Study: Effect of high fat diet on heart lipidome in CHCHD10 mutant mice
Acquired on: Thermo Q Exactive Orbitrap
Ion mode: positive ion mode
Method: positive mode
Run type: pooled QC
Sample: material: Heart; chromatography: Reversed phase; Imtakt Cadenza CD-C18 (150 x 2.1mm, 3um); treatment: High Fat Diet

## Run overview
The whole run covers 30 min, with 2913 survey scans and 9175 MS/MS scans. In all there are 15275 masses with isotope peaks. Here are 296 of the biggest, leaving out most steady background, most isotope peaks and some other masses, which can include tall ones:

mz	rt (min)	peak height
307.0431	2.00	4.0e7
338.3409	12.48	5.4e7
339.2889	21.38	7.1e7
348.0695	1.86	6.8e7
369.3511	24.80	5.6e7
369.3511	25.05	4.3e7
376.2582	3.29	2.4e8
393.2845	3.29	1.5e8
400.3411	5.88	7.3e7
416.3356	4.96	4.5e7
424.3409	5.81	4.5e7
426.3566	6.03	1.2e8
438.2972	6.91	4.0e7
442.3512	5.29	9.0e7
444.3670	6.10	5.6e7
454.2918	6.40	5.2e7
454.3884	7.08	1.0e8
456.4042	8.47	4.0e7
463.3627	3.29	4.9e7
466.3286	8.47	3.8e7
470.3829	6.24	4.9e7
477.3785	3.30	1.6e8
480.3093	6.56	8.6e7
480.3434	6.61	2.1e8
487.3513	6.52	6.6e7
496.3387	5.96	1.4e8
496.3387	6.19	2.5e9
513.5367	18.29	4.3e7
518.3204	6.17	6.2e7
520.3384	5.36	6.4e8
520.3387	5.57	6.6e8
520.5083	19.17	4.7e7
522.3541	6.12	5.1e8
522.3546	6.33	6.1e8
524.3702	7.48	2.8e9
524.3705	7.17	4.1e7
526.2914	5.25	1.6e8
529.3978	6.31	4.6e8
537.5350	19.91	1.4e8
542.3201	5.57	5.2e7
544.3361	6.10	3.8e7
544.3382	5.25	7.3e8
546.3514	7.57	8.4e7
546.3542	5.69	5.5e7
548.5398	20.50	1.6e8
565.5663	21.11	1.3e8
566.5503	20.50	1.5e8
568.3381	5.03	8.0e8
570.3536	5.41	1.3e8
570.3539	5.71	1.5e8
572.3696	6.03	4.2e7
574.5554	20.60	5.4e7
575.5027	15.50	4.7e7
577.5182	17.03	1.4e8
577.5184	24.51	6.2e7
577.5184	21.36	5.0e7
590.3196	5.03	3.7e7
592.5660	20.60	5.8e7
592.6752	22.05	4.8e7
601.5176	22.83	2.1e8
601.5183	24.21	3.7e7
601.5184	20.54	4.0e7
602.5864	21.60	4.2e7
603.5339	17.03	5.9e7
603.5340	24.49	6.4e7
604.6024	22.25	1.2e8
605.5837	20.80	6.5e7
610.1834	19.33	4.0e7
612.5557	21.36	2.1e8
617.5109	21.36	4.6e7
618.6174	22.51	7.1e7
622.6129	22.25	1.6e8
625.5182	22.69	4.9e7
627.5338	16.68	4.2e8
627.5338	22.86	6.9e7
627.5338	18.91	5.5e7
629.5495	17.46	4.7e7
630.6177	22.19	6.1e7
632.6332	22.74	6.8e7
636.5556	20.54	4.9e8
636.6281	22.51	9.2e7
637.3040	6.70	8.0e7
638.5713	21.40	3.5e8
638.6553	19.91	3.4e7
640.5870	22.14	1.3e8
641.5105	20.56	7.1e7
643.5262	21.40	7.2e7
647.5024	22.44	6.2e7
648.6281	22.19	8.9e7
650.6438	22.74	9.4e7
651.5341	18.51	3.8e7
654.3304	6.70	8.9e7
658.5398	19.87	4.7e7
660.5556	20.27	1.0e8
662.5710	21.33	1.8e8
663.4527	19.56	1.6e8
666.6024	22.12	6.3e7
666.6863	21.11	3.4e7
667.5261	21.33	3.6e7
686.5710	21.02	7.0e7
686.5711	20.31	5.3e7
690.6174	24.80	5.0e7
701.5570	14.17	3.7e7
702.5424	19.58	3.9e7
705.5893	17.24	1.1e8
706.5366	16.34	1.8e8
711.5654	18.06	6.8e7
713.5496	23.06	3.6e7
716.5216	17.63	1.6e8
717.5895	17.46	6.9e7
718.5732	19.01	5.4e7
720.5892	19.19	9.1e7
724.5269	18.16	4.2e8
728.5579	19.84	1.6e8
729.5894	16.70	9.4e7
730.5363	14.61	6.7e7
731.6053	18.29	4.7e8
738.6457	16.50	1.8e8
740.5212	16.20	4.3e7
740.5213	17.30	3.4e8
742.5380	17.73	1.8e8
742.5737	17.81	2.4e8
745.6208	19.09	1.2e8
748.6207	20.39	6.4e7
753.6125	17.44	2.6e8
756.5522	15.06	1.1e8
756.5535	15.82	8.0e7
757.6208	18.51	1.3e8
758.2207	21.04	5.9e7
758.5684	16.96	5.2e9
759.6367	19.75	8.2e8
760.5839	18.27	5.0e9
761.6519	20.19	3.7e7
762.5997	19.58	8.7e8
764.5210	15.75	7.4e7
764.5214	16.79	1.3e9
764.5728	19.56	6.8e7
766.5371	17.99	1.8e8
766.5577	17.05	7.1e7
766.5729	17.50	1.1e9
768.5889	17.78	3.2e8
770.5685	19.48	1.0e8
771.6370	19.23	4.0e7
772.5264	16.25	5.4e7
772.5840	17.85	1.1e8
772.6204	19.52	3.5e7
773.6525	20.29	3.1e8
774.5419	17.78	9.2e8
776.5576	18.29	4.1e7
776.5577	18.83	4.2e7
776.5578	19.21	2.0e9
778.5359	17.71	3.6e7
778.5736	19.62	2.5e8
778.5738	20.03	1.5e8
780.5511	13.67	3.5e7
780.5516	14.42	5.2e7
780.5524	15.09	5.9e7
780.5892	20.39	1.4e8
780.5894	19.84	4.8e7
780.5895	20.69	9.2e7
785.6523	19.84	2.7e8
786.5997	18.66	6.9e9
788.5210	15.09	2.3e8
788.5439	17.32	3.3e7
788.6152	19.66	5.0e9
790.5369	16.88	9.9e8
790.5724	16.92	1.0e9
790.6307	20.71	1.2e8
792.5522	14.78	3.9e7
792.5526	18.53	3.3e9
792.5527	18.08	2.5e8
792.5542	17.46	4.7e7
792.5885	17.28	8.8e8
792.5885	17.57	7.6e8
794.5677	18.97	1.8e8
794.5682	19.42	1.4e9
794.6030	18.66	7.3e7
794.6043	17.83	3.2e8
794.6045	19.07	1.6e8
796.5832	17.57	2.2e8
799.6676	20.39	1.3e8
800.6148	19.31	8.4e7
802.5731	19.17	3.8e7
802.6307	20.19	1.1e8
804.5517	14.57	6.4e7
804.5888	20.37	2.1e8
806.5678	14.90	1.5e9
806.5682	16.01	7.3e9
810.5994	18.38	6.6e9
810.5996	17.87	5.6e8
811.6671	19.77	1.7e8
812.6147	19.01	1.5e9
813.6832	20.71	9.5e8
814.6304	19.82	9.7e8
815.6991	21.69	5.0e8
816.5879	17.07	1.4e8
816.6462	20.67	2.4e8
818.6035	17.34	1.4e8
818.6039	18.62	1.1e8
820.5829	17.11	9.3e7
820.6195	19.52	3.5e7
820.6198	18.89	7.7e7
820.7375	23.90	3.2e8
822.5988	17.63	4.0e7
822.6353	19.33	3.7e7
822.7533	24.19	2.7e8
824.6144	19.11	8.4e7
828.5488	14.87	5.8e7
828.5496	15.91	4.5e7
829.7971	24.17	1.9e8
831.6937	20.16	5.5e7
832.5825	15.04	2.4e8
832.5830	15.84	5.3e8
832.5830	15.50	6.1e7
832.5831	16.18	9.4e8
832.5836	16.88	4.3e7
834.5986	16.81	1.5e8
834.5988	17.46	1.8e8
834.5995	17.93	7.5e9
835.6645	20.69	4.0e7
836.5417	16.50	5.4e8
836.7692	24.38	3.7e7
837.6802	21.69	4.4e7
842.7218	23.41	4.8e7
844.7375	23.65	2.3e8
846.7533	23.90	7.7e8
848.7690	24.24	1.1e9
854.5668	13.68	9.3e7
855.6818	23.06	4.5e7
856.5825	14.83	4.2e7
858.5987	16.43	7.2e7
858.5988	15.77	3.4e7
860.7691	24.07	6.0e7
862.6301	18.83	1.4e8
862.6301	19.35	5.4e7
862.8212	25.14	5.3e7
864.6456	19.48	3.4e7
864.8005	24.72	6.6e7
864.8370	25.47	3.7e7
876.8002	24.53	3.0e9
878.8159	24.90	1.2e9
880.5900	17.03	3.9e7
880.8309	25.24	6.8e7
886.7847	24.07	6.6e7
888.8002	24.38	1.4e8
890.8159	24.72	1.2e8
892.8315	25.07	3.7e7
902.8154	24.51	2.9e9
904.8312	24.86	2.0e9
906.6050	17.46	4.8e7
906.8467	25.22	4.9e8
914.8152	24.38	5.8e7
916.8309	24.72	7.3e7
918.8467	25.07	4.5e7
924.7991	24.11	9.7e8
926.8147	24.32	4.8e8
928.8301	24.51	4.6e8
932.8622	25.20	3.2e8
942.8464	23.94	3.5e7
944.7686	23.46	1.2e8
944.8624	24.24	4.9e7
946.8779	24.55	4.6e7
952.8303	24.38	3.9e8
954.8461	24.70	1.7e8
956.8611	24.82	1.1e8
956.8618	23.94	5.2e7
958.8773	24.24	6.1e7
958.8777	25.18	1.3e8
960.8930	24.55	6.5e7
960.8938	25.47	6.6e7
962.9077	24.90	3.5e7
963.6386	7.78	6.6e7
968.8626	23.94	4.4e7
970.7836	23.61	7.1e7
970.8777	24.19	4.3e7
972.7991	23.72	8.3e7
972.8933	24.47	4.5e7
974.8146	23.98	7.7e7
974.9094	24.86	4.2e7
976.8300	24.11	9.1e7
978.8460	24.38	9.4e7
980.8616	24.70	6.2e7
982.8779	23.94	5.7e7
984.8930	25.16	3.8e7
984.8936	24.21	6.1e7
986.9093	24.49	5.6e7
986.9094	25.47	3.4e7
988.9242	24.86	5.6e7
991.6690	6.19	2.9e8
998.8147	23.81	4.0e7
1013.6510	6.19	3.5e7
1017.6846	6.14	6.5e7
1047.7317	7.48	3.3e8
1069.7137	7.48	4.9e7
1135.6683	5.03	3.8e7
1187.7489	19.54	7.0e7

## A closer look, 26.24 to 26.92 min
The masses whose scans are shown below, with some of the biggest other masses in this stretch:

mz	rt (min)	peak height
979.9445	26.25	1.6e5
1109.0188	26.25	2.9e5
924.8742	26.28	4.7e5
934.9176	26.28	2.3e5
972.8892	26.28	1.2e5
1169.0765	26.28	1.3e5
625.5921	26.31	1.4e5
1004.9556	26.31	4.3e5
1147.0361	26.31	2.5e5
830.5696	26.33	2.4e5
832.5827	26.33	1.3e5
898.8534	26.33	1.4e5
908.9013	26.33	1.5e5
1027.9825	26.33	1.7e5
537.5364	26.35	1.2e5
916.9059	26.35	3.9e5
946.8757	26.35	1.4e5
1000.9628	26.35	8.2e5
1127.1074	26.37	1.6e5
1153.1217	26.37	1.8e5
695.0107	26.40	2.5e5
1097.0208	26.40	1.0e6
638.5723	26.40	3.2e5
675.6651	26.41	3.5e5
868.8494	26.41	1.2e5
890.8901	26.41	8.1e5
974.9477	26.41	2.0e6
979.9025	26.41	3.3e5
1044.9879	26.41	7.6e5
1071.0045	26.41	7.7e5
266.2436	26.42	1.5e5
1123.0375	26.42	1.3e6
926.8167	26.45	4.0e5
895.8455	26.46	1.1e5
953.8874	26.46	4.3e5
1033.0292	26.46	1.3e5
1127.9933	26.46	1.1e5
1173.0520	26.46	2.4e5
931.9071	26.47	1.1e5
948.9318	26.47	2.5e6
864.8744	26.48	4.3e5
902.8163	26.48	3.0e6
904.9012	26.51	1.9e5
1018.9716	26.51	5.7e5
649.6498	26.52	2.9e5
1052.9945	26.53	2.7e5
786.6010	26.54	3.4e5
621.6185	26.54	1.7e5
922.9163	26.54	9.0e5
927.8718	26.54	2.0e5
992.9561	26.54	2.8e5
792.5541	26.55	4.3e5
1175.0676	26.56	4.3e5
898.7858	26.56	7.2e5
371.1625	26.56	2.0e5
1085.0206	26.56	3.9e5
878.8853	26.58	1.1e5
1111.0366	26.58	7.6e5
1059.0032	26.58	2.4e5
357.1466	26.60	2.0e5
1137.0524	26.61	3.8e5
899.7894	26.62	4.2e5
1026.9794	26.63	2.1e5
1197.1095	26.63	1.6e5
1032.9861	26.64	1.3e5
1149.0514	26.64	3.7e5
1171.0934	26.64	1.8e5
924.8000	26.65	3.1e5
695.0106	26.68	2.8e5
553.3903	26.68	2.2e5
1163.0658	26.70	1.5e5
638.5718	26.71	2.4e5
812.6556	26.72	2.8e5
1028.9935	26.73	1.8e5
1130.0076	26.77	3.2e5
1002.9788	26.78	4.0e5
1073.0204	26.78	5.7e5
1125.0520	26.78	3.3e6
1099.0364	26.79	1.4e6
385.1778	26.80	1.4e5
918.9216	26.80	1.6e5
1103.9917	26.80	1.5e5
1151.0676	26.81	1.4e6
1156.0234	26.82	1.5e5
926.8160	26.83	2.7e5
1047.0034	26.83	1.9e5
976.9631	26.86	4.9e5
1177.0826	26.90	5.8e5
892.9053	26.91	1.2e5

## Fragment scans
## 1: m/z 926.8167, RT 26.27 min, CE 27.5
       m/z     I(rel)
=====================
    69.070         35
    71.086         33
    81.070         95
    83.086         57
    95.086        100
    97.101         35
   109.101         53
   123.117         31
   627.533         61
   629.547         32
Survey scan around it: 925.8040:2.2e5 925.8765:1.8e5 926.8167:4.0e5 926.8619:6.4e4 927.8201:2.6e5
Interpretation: triacylglycerol; TG 56:5; C59H104O6; [M+NH4]+.
Peak assignments: 627.533: C41H71O4+; 123.117: C9H15+; 109.101: C8H13+; 97.101: C7H13+; 95.086: C7H11+; 83.086: C6H11+; 81.070: C6H9+; 71.086: C5H11+; 69.070: C5H9+

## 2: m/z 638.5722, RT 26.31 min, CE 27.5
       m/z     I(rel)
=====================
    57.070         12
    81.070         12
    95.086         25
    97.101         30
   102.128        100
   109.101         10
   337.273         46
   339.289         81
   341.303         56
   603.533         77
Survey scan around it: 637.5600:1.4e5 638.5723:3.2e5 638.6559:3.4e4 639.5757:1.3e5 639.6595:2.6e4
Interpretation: Ion formula C39H76NO5+; adduct and structure open. Estimated probability 0.99. Likely class: Glycerolipids.
Peak assignments: 603.533: C39H71O4+; 341.303: C21H41O3+; 339.289: C21H39O3+; 337.273: C21H37O3+; 109.101: C8H13+; 97.101: C7H13+; 95.086: C7H11+; 81.070: C6H9+; 57.070: C4H9+

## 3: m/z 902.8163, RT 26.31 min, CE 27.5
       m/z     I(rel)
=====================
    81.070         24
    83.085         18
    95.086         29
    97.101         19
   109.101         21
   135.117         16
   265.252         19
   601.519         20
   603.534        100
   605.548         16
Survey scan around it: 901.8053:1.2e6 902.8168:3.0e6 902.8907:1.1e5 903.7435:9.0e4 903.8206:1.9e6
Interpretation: triacylglycerol; TG 54:3; C57H104O6; [M+NH4]+.
Peak assignments: 605.548: C39H73O4+; 603.534: C39H71O4+; 601.519: C39H69O4+; 265.252: C18H33O+; 135.117: C10H15+; 109.101: C8H13+; 97.101: C7H13+; 95.086: C7H11+; 83.085: C6H11+; 81.070: C6H9+

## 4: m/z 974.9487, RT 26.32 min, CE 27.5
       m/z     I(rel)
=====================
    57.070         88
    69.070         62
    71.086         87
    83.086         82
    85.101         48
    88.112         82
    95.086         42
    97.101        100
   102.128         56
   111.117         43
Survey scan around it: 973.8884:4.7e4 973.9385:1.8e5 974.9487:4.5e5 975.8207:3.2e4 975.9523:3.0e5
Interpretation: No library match. No formula scored well. Fragments with one fitting formula: 111.117 C8H15+, 102.128 C6H16N+, 97.101 C7H13+, 95.086 C7H11+, 88.112 C5H14N+, 85.101 C6H13+, 83.086 C6H11+, 71.086 C5H11+, 69.070 C5H9+, 57.070 C4H9+.

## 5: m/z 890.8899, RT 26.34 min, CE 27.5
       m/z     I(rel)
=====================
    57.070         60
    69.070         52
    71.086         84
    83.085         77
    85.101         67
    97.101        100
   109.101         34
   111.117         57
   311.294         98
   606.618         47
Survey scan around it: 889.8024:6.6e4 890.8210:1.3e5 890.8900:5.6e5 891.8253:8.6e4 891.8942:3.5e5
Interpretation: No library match. No formula scored well. Fragments with one fitting formula: 111.117 C8H15+, 109.101 C8H13+, 97.101 C7H13+, 85.101 C6H13+, 83.085 C6H11+, 71.086 C5H11+, 69.070 C5H9+, 57.070 C4H9+.

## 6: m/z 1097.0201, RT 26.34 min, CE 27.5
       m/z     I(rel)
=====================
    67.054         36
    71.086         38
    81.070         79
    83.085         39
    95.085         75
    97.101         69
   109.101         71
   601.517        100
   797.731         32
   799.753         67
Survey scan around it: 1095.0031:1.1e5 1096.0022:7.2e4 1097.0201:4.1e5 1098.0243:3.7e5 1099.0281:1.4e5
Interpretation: Ion formula C71H134NO6+; adduct and structure open. Estimated probability 0.92. Likely class: Glycerolipids.
Peak assignments: 799.753: C53H99O4+; 109.101: C8H13+; 97.101: C7H13+; 95.085: C7H11+; 83.085: C6H11+; 81.070: C6H9+; 71.086: C5H11+; 67.054: C5H7+

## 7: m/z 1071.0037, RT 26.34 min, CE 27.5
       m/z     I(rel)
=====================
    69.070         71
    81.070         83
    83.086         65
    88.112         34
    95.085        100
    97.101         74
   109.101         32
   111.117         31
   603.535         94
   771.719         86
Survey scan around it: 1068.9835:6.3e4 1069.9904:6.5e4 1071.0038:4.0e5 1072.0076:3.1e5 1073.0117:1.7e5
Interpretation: Ion formula probably C69H132NO6+. Estimated probability 0.74. Likely class: Glycerolipids.
Peak assignments: 771.719: C51H95O4+; 603.535: C39H71O4+; 111.117: C8H15+; 109.101: C8H13+; 97.101: C7H13+; 95.085: C7H11+; 83.086: C6H11+; 81.070: C6H9+; 69.070: C5H9+

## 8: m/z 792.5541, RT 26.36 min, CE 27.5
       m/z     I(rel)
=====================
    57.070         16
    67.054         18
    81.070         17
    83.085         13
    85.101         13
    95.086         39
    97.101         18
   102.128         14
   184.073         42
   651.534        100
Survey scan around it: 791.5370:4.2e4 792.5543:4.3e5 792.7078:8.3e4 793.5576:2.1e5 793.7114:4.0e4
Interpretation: Ion formula C45H79NO8P+; adduct and structure open. Estimated probability 0.96.
Peak assignments: 651.534: C43H71O4+; 102.128: C6H16N+; 97.101: C7H13+; 95.086: C7H11+; 85.101: C6H13+; 83.085: C6H11+; 81.070: C6H9+; 67.054: C5H7+; 57.070: C4H9+

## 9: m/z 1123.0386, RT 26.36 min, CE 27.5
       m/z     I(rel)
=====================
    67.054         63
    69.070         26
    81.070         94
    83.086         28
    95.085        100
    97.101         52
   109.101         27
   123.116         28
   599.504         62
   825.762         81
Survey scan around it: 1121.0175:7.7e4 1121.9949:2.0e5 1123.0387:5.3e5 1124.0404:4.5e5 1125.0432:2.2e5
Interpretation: Ion formula probably C73H136NO6+.
Peak assignments: 123.116: C9H15+; 109.101: C8H13+; 97.101: C7H13+; 95.085: C7H11+; 83.086: C6H11+; 81.070: C6H9+; 69.070: C5H9+; 67.054: C5H7+

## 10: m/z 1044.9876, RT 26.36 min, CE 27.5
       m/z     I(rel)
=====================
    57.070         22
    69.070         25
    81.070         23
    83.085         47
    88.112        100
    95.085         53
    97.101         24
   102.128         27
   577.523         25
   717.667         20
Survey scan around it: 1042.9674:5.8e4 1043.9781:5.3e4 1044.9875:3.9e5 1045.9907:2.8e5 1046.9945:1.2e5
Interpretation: Ion formula probably C67H130NO6+. Estimated probability 0.88.
Peak assignments: 97.101: C7H13+; 95.085: C7H11+; 83.085: C6H11+; 81.070: C6H9+; 69.070: C5H9+; 57.070: C4H9+

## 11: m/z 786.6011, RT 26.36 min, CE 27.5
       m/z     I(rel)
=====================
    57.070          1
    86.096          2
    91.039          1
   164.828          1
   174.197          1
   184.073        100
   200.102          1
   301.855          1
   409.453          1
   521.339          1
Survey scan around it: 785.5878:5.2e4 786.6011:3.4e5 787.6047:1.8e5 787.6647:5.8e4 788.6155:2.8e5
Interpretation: [M+H]+ of PC 36:2, C44H84NO8P (rule-based lipid annotation).

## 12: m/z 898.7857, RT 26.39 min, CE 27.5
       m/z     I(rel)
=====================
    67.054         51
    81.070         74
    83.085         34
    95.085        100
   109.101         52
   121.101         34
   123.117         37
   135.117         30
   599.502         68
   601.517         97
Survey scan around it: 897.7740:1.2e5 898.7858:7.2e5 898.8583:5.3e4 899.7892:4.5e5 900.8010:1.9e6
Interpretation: Ion formula probably C57H104NO6+.
Peak assignments: 601.517: C39H69O4+; 599.502: C39H67O4+; 135.117: C10H15+; 123.117: C9H15+; 121.101: C9H13+; 109.101: C8H13+; 95.085: C7H11+; 83.085: C6H11+; 81.070: C6H9+; 67.054: C5H7+

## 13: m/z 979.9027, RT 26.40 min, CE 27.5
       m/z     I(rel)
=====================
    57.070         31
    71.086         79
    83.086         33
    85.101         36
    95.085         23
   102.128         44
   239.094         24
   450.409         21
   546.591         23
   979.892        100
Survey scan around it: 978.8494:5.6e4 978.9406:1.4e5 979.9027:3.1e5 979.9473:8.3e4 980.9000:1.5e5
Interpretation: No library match. No formula scored well. Fragments with one fitting formula: 102.128 C6H16N+, 95.085 C7H11+, 85.101 C6H13+, 83.086 C6H11+, 71.086 C5H11+, 57.070 C4H9+.

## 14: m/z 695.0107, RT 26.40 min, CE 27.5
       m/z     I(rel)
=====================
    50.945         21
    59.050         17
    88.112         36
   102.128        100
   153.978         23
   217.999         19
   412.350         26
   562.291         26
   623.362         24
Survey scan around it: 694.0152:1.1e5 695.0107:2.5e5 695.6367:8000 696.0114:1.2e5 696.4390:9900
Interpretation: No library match. No formula scored well. Fragments with one fitting formula: 102.128 C6H16N+, 88.112 C5H14N+, 59.050 C3H7O+.

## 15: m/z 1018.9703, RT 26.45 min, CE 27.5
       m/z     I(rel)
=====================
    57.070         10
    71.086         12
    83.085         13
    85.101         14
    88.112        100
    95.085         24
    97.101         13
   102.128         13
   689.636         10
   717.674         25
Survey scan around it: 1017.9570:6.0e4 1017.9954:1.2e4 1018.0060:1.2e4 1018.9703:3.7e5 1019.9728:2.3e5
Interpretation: Ion formula probably C65H128NO6+. Estimated probability 0.74.
Peak assignments: 717.674: C47H89O4+; 97.101: C7H13+; 95.085: C7H11+; 85.101: C6H13+; 83.085: C6H11+; 71.086: C5H11+; 57.070: C4H9+

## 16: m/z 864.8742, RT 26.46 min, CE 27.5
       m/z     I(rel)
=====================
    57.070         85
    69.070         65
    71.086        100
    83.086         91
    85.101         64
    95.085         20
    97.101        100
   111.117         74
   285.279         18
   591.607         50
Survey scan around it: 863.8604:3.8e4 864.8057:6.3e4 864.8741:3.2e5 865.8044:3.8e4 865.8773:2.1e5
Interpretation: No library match. No formula scored well. Fragments with one fitting formula: 111.117 C8H15+, 97.101 C7H13+, 95.085 C7H11+, 85.101 C6H13+, 83.086 C6H11+, 71.086 C5H11+, 69.070 C5H9+, 57.070 C4H9+.

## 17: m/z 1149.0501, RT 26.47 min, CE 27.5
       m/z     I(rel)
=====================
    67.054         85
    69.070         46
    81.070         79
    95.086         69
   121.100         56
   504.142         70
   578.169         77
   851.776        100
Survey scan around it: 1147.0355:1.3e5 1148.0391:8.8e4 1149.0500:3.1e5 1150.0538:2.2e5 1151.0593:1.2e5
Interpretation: Ion formula probably C75H138NO6+. Estimated probability 0.80.
Peak assignments: 121.100: C9H13+; 95.086: C7H11+; 81.070: C6H9+; 69.070: C5H9+; 67.054: C5H7+

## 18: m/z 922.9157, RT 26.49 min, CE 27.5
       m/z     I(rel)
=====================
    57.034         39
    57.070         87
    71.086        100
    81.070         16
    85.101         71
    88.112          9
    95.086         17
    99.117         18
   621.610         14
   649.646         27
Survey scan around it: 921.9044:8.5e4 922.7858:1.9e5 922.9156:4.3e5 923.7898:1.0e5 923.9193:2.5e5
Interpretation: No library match. No formula scored well. Fragments with one fitting formula: 99.117 C7H15+, 95.086 C7H11+, 88.112 C5H14N+, 85.101 C6H13+, 81.070 C6H9+, 71.086 C5H11+, 57.070 C4H9+, 57.034 C3H5O+.

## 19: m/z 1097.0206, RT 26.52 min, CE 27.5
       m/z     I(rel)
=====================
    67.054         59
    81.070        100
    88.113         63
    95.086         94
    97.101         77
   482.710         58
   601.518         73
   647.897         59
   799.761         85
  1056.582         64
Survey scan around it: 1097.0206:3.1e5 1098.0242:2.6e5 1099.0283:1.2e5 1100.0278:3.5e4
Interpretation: Ion formula C71H134NO6+; adduct and structure open. This scan alone may not settle the call. Estimated probability 0.98.
Peak assignments: 97.101: C7H13+; 95.086: C7H11+; 81.070: C6H9+; 67.054: C5H7+

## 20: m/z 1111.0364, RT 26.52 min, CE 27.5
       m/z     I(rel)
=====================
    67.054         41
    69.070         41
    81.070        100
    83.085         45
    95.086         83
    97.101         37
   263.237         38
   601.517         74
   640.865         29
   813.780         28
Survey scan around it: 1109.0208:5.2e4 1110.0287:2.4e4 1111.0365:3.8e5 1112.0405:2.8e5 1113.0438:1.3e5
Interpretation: Ion formula probably C72H136NO6+. This spectrum alone may not be enough to confirm it. Estimated probability 0.65.
Peak assignments: 263.237: C18H31O+; 97.101: C7H13+; 95.086: C7H11+; 83.085: C6H11+; 81.070: C6H9+; 69.070: C5H9+; 67.054: C5H7+

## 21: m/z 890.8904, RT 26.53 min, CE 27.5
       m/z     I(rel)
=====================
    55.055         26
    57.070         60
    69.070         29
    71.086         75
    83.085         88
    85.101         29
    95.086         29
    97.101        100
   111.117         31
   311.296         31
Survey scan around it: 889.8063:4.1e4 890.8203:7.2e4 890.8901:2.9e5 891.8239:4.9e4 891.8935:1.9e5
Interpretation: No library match. No formula scored well. Fragments with one fitting formula: 111.117 C8H15+, 97.101 C7H13+, 95.086 C7H11+, 85.101 C6H13+, 83.085 C6H11+, 71.086 C5H11+, 69.070 C5H9+, 57.070 C4H9+, 55.055 C4H7+.

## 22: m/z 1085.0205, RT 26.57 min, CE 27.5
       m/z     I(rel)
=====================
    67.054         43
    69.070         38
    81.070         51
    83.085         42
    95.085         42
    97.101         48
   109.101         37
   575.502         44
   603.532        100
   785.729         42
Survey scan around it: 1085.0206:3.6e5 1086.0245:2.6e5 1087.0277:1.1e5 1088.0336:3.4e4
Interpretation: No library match. No formula scored well. Fragments with one fitting formula: 109.101 C8H13+, 97.101 C7H13+, 95.085 C7H11+, 83.085 C6H11+, 81.070 C6H9+, 69.070 C5H9+, 67.054 C5H7+.

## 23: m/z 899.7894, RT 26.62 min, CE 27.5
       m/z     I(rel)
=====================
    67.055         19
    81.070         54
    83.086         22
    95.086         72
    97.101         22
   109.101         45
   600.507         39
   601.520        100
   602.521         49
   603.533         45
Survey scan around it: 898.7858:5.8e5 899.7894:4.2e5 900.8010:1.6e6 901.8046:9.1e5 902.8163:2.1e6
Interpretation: Ion formula probably C57H104NO6+.

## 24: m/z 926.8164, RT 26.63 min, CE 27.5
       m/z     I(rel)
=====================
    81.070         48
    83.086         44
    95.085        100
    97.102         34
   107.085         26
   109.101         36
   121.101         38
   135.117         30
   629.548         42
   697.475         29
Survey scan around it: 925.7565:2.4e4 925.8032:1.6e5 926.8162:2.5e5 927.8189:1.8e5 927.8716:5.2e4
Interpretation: Ion formula probably C59H108NO6+.
Peak assignments: 629.548: C41H73O4+; 135.117: C10H15+; 121.101: C9H13+; 109.101: C8H13+; 107.085: C8H11+; 97.102: C7H13+; 95.085: C7H11+; 83.086: C6H11+; 81.070: C6H9+

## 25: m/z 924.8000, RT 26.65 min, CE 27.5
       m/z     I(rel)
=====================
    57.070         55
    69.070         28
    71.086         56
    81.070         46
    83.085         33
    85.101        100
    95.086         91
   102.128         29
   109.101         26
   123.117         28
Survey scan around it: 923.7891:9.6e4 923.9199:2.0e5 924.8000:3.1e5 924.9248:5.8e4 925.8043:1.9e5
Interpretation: Ion formula C59H106NO6+; adduct and structure open. Estimated probability 0.98. Likely class: Glycerolipids.
Peak assignments: 123.117: C9H15+; 109.101: C8H13+; 95.086: C7H11+; 85.101: C6H13+; 83.085: C6H11+; 81.070: C6H9+; 71.086: C5H11+; 69.070: C5H9+; 57.070: C4H9+

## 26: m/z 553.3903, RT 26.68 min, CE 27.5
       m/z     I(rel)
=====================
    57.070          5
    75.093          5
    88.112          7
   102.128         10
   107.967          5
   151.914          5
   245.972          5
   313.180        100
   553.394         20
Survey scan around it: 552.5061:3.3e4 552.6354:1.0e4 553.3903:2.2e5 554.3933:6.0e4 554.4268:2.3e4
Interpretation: [M+Na]+ of C30H58O5S; a weak lead is CCCCCCCCCCCCOC(=O)CCSCCC(=O)OCCCCCCC(O)CCCCC or something close to it. This ion alone may not settle the call. Estimated probability 0.54.
Peak assignments: 553.394: C30H58NaO5S+ precursor; 313.180: C15H30NaO3S+; 57.070: C4H9+

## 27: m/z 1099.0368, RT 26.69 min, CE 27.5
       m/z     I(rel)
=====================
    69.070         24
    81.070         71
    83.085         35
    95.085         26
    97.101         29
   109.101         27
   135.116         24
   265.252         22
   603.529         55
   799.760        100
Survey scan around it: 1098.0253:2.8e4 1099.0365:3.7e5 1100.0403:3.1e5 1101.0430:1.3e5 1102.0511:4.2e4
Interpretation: Ion formula probably C71H136NO6+. This scan alone may not settle the call. Estimated probability 0.86.
Peak assignments: 265.252: C18H33O+; 135.116: C10H15+; 109.101: C8H13+; 97.101: C7H13+; 95.085: C7H11+; 83.085: C6H11+; 81.070: C6H9+; 69.070: C5H9+

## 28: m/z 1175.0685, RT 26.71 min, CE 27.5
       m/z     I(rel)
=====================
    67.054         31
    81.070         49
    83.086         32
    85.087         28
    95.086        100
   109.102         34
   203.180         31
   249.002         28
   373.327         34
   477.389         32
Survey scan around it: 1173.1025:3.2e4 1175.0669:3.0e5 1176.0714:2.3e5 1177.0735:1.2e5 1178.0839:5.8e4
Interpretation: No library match. No formula scored well. Fragments with one fitting formula: 109.102 C8H13+, 95.086 C7H11+, 83.086 C6H11+, 81.070 C6H9+, 67.054 C5H7+.

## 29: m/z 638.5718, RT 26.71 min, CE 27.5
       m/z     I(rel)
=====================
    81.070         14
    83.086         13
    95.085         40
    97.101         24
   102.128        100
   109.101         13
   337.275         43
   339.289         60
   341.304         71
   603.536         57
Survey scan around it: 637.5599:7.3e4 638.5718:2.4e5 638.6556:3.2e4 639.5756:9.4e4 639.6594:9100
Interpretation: Ion formula C39H76NO5+; adduct and structure open. Estimated probability 0.99. Likely class: Glycerolipids.
Peak assignments: 603.536: C39H71O4+; 341.304: C21H41O3+; 339.289: C21H39O3+; 337.275: C24H35N+•; 109.101: C8H13+; 97.101: C7H13+; 95.085: C7H11+; 83.086: C6H11+; 81.070: C6H9+

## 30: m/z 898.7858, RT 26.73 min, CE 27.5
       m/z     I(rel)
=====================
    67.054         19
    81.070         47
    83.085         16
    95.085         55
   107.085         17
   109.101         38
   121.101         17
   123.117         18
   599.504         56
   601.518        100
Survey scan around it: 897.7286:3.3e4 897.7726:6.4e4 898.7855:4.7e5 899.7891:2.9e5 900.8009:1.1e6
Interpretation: Ion formula probably C57H104NO6+.
Peak assignments: 601.518: C39H69O4+; 599.504: C39H67O4+; 123.117: C9H15+; 121.101: C9H13+; 109.101: C8H13+; 107.085: C8H11+; 95.085: C7H11+; 83.085: C6H11+; 81.070: C6H9+; 67.054: C5H7+

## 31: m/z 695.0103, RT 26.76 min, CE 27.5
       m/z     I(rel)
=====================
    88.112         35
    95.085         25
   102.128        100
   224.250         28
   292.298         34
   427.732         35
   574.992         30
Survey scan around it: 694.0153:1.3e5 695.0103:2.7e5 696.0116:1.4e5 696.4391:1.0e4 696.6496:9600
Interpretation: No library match. No formula scored well. Fragments with one fitting formula: 102.128 C6H16N+, 95.085 C7H11+, 88.112 C5H14N+.

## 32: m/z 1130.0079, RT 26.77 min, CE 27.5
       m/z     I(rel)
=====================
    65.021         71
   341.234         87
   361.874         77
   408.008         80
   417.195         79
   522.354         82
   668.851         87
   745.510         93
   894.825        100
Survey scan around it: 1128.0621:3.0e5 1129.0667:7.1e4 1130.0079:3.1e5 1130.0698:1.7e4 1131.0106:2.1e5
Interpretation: Ion formula probably C73H134NaO6+. This ion alone may not settle the call. Some main peaks are unassigned, so the spectrum may be mixed.

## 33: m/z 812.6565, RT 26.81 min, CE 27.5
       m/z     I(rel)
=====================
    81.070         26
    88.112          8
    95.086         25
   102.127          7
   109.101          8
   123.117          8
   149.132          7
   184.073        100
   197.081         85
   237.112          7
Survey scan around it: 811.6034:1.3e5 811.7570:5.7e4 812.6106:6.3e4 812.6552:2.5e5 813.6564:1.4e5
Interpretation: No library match. No formula scored well. Fragments with one fitting formula: 149.132 C11H17+, 123.117 C9H15+, 109.101 C8H13+, 102.127 C6H16N+, 95.086 C7H11+, 88.112 C5H14N+, 81.070 C6H9+.

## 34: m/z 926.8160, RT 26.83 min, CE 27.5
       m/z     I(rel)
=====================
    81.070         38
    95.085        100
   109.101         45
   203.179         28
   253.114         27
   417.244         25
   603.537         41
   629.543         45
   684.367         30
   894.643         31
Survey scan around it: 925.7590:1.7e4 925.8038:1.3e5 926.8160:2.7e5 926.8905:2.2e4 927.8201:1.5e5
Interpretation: Ion formula probably C59H108NO6+.

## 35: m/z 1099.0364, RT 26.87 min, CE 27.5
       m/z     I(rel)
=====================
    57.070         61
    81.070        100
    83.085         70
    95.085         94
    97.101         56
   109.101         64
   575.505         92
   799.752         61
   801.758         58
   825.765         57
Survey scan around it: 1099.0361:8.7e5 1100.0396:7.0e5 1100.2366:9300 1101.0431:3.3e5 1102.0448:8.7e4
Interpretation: Ion formula C71H136NO6+; adduct and structure open. Estimated probability 0.96. Likely class: Glycerolipids.
Peak assignments: 825.765: C55H101O4+; 801.758: C52H99NO4+•; 799.752: C53H99O4+; 109.101: C8H13+; 97.101: C7H13+; 95.085: C7H11+; 83.085: C6H11+; 81.070: C6H9+; 57.070: C4H9+

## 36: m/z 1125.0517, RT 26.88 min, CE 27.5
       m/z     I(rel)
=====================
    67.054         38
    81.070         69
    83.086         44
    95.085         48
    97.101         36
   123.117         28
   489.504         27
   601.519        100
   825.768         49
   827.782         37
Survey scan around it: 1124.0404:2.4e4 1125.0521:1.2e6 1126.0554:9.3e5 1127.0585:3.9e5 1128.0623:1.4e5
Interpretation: Ion formula probably C73H138NO6+. Estimated probability 0.80.
Peak assignments: 827.782: C55H103O4+; 825.768: C55H101O4+; 489.504: C34H65O+; 123.117: C9H15+; 97.101: C7H13+; 95.085: C7H11+; 83.086: C6H11+; 81.070: C6H9+; 67.054: C5H7+

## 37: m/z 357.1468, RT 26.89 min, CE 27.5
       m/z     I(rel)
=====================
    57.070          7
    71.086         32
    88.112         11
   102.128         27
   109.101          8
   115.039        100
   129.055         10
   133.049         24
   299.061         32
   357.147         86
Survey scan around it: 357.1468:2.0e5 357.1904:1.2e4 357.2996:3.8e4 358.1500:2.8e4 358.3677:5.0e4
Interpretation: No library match. No formula scored well. Fragments with one fitting formula: 129.055 C6H9O3+, 115.039 C5H7O3+, 109.101 C8H13+, 102.128 C6H16N+, 88.112 C5H14N+, 71.086 C5H11+, 57.070 C4H9+.

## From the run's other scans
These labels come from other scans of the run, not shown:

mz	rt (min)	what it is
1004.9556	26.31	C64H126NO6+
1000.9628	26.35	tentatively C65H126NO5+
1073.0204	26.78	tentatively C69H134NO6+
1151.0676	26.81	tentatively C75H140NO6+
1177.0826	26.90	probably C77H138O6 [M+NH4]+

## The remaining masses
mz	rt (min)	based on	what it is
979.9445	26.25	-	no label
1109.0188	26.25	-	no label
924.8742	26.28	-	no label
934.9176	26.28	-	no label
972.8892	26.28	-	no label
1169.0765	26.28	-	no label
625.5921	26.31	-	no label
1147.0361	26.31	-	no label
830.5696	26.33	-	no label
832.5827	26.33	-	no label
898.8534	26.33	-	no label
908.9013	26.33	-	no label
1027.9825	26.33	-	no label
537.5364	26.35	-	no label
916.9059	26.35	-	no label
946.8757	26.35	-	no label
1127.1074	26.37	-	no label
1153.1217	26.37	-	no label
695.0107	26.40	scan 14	no label
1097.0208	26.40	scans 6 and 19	C71H134NO6+
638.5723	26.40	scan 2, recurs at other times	C39H76NO5+ (perhaps background, or a peak's tail)
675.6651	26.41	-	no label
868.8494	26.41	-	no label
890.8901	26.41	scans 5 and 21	no label
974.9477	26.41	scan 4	no label
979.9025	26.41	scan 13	no label
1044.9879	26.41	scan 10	tentatively C67H130NO6+
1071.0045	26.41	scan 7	tentatively C69H132NO6+
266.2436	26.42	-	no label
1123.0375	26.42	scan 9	tentatively C73H136NO6+
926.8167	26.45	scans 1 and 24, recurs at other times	TG 56:5, C59H104O6 [M+NH4]+ (perhaps background, or a peak's tail)
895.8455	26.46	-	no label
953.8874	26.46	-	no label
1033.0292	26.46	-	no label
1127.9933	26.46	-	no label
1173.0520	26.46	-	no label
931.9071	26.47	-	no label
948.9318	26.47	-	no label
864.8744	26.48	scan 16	no label
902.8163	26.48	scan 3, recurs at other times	TG 54:3, C57H104O6 [M+NH4]+ (perhaps background, or a peak's tail)
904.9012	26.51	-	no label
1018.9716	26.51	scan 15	tentatively C65H128NO6+
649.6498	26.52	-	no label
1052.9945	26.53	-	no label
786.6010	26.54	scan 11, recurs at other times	PC 36:2, C44H84NO8P [M+H]+ (perhaps background, or a peak's tail)
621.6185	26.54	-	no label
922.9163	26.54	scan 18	no label
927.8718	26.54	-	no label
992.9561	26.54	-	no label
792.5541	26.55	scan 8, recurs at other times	C45H79NO8P+ (perhaps background, or a peak's tail)
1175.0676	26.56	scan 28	no label
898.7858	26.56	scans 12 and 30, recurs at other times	tentatively C57H104NO6+ (perhaps background, or a peak's tail)
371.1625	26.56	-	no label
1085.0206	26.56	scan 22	no label
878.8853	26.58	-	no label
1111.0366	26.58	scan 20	tentatively C72H136NO6+
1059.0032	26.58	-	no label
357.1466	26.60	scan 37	no label
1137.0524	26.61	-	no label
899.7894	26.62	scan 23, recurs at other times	perhaps an isotope peak of C57H104NO6+ (perhaps background, or a peak's tail)
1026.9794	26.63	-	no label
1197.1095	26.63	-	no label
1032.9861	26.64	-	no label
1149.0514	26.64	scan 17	tentatively C75H138NO6+
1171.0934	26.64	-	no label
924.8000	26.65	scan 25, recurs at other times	C59H106NO6+ (perhaps background, or a peak's tail)
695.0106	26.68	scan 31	no label
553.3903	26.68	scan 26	tentatively CCCCCCCCCCCCOC(=O)CCSCCC(=O)OCCCCCCC(O)CCCCC or an isomer, C30H58O5S [M+Na]+, usually a lab contaminant
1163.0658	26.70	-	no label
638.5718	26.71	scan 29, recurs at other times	C39H76NO5+ (perhaps background, or a peak's tail)
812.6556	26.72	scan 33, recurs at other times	no label (perhaps background, or a peak's tail)
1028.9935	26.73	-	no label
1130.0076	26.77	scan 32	tentatively C73H134NaO6+ (the spectrum may be mixed)
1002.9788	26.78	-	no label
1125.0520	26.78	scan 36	tentatively C73H138NO6+
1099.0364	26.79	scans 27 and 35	tentatively C71H136NO6+
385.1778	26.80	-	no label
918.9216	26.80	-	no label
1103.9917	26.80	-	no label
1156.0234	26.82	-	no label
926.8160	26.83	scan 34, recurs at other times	tentatively C59H108NO6+ (perhaps background, or a peak's tail)
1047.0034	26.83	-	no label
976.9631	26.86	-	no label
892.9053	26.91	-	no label